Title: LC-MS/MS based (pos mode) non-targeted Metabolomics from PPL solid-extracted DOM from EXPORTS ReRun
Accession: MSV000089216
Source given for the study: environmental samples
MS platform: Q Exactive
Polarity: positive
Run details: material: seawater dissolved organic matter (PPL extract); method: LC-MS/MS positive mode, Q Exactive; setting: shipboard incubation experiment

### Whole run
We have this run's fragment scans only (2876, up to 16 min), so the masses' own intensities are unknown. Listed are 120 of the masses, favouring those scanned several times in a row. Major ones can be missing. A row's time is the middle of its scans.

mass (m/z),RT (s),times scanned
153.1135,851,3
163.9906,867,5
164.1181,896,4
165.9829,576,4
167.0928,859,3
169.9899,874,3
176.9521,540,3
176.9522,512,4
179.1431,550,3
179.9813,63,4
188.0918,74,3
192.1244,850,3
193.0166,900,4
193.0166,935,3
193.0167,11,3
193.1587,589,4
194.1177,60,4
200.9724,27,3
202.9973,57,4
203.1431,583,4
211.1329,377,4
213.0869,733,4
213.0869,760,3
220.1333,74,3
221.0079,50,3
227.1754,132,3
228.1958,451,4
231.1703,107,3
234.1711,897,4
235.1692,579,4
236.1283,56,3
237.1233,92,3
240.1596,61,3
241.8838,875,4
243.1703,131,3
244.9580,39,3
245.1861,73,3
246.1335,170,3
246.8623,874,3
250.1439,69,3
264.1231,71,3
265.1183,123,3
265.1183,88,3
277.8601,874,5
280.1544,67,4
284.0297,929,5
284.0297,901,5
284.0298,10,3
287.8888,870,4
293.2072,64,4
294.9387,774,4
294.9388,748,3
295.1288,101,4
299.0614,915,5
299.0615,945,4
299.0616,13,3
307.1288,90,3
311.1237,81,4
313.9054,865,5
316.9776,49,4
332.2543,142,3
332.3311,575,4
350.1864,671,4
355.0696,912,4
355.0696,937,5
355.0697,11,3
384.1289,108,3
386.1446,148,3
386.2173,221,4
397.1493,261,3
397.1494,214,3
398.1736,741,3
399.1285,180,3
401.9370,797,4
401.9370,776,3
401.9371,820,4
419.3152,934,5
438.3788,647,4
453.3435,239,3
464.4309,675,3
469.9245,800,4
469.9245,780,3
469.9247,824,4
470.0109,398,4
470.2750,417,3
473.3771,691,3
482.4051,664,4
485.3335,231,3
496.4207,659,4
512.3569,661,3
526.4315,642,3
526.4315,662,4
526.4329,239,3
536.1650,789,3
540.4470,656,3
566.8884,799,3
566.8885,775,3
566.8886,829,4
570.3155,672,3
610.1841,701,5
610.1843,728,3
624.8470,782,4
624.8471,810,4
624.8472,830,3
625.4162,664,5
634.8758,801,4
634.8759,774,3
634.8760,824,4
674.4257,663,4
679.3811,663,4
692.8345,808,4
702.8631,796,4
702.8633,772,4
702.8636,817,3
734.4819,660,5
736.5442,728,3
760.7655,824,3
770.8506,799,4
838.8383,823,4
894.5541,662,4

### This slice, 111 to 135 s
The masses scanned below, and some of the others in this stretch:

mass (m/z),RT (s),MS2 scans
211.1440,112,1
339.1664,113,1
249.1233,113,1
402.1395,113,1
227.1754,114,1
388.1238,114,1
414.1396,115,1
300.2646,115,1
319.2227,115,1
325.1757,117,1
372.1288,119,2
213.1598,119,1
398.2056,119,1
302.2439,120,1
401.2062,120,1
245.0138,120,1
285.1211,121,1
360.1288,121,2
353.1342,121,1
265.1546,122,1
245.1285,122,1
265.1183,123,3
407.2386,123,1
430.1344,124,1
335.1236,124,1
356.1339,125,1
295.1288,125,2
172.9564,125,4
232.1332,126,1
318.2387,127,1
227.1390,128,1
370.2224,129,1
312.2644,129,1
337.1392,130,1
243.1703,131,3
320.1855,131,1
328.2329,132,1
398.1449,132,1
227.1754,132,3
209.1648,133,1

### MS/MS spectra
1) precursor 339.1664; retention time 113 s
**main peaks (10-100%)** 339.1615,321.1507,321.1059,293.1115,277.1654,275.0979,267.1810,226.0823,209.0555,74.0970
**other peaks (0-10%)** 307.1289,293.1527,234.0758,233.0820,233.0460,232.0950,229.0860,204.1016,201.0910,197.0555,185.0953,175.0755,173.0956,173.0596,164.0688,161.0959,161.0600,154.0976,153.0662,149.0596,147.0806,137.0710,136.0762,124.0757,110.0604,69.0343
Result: Fragments with one fitting formula: 154.0976 C7H12N3O+, 153.0662 C7H9N2O2+, 137.0710 C7H9N2O+, 136.0762 C8H10NO+, 124.0757 C7H10NO+, 110.0604 C6H8NO+, 74.0970 C4H12N+. Tentative formulas, best first: C15H23N4O5+ 0.13.

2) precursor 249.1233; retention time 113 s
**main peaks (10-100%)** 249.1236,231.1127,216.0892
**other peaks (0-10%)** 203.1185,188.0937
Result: C13H17N2O3+; most likely C13H16N2O3 as [M+H]+. No structure assigned.
Peak assignments: 249.1236 = C13H17N2O3+ (precursor) | 231.1127 = C13H15N2O2+ | 216.0892 = C12H12N2O2+• | 203.1185 = C12H15N2O+
Ranked candidates for C13H16N2O3 [M+H]+: Cc1c(N)c(O)c2c(C)c3n(c2c1O)CCC3O 0.05 | Cc1c(CO)c2c(n1C)C(=O)C=C(N(C)C)C2=O 0.05 | CC1=C(N2CC2)C(=O)C(CCO)=C(N2CC2)C1=O 0.03 | other 0.87

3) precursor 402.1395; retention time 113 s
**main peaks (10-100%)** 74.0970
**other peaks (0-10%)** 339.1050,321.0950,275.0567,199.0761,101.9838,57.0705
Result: Tentative composition C17H24NO10+. Another ion of the same compound would help confirm this.
Peak assignments: 275.0567 = C14H11O6+ | 199.0761 = C13H11O2+ | 74.0970 = C4H12N+ | 57.0705 = C4H9+

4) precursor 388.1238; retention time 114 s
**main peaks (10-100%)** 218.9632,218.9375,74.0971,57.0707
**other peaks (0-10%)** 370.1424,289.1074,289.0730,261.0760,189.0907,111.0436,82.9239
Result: Tentative composition C16H22NO10+. Another ion of the same compound would help confirm this.
Peak assignments: 261.0760 = C14H13O5+ | 189.0907 = C12H13O2+ | 111.0436 = C6H7O2+ | 74.0971 = C4H12N+ | 57.0707 = C4H9+

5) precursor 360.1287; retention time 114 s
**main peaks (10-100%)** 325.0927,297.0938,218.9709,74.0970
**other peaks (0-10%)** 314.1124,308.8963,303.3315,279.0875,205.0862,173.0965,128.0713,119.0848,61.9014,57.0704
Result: Composition C15H22NO9+; not identified further. Another ion of the same compound would help confirm this.
Peak assignments: 325.0927 = C15H17O8+ | 279.0875 = C14H15O6+ | 205.0862 = C12H13O3+ | 173.0965 = C12H13O+ | 128.0713 = C6H10NO2+ | 74.0970 = C4H12N+ | 57.0704 = C4H9+

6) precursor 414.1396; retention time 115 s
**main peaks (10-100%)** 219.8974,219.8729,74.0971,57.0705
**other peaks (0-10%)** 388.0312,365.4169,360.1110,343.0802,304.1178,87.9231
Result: Fragments with one fitting formula: 74.0971 C4H12N+. Tentative formulas, best first: C18H24NO10+ 0.12.

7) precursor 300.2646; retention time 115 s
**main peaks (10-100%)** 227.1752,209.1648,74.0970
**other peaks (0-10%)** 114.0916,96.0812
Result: Tentative composition C16H34N3O2+.
Peak assignments: 227.1752 = C12H23N2O2+ | 114.0916 = C6H12NO+ | 96.0812 = C6H10N+ | 74.0970 = C4H12N+

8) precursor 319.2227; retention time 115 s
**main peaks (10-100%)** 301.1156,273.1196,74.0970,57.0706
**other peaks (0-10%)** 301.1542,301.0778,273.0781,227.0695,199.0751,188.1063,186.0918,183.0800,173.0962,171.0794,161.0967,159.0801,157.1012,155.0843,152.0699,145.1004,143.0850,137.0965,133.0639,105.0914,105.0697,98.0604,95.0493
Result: Fragments with one fitting formula: 95.0493 C6H7O+, 74.0970 C4H12N+. Tentative formulas, best first: C15H31N2O5+ 0.13.

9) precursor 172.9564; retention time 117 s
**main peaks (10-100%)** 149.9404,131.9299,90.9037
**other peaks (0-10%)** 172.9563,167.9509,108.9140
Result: Likely inorganic or metal-containing ion.

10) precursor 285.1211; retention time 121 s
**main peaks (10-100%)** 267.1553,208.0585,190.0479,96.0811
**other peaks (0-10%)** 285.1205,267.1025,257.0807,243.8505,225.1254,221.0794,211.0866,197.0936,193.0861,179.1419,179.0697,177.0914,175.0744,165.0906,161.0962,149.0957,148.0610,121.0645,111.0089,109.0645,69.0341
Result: Composition C14H18N2NaO3+; not identified further. Another ion of the same compound would help confirm this. Some main peaks are unassigned, so the spectrum may be mixed.

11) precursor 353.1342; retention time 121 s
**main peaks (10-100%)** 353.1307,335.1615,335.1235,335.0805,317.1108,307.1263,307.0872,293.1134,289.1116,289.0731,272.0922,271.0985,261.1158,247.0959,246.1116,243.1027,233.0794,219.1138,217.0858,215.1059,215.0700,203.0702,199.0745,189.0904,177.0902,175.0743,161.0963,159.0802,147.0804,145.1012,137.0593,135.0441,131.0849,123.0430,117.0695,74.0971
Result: Composition C16H21N2O7+; not identified further. Another ion of the same compound would help confirm this.

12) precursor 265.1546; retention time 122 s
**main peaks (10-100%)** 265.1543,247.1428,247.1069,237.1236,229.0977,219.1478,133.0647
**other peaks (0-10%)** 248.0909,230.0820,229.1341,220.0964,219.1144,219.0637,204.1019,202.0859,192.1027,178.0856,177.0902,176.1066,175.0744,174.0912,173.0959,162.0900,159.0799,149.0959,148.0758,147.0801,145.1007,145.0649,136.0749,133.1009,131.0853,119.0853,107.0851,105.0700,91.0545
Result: Composition C14H21N2O3+; not identified further. A better scan would help confirm this.

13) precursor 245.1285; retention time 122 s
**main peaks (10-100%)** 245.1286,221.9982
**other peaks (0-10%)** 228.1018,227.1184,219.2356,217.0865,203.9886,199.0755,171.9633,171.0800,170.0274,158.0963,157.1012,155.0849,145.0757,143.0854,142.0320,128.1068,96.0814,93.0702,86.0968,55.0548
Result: Tentative composition C14H17N2O2+.

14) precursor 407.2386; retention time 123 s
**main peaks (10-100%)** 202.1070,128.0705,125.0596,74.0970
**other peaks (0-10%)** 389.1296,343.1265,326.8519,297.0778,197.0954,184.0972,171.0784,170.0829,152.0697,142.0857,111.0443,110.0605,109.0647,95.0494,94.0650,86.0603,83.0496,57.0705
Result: Tentative composition C18H35N2O8+. Another ion of the same compound would help confirm this.
Peak assignments: 202.1070 = C9H16NO4+ | 184.0972 = C9H14NO3+ | 142.0857 = C7H12NO2+ | 128.0705 = C6H10NO2+ | 125.0596 = C7H9O2+ | 111.0443 = C6H7O2+ | 86.0603 = C4H8NO+ | 83.0496 = C5H7O+ | 74.0970 = C4H12N+ | 57.0705 = C4H9+

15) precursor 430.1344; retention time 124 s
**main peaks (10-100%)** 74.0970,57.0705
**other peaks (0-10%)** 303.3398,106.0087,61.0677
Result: Fragments with one fitting formula: 74.0970 C4H12N+. Tentative formulas, best first: C18H24NO11+ 0.39.

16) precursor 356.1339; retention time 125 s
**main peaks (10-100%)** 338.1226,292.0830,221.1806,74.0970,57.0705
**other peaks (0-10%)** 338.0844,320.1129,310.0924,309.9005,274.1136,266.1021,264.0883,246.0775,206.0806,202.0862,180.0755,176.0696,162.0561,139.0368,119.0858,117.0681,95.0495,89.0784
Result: Tentative composition C16H22NO8+.
Peak assignments: 320.1129 = C16H18NO6+ | 310.0924 = C14H16NO7+ | 292.0830 = C14H14NO6+ | 266.1021 = C13H16NO5+ | 264.0883 = C13H14NO5+ | 246.0775 = C13H12NO4+ | 202.0862 = C12H12NO2+ | 162.0561 = C9H8NO2+ | 119.0858 = C9H11+ | 95.0495 = C6H7O+ | 74.0970 = C4H12N+ | 57.0705 = C4H9+

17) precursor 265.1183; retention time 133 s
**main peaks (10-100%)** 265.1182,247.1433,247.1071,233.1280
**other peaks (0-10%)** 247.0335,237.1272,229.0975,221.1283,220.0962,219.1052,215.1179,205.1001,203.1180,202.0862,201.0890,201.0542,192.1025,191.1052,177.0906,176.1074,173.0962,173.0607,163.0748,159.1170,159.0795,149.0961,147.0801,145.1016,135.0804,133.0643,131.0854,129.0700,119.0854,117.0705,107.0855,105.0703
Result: Composition C13H17N2O4+; not identified further.

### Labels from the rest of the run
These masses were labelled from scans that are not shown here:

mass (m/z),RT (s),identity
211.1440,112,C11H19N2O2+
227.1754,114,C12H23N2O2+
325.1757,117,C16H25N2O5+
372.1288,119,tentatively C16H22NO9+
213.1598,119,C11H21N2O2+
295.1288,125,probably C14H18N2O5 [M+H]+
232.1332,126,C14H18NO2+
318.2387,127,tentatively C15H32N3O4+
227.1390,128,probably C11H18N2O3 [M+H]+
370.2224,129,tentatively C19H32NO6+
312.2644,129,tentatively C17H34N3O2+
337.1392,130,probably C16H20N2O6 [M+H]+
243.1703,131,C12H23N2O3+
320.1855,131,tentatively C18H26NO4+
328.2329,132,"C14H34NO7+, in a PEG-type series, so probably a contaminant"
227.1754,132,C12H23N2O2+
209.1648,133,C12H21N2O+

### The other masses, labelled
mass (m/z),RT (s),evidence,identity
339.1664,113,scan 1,unassigned
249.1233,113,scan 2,probably C13H16N2O3 [M+H]+
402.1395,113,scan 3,tentatively C17H24NO10+
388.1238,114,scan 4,tentatively C16H22NO10+
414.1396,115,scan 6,unassigned
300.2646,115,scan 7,tentatively C16H34N3O2+
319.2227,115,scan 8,unassigned
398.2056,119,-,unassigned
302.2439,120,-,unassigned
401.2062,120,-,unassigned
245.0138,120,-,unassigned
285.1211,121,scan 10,probably C14H18N2NaO3+ (the spectrum may be mixed)
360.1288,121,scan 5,probably C15H22NO9+
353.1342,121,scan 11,probably C16H21N2O7+
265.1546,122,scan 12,probably C14H21N2O3+
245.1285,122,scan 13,tentatively C14H17N2O2+
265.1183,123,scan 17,probably C13H17N2O4+
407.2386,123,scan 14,tentatively C18H35N2O8+
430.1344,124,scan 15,unassigned
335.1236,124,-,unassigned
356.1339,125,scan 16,tentatively C16H22NO8+
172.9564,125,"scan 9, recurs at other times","probably an inorganic or metal-containing ion (perhaps background, or a peak's tail)"
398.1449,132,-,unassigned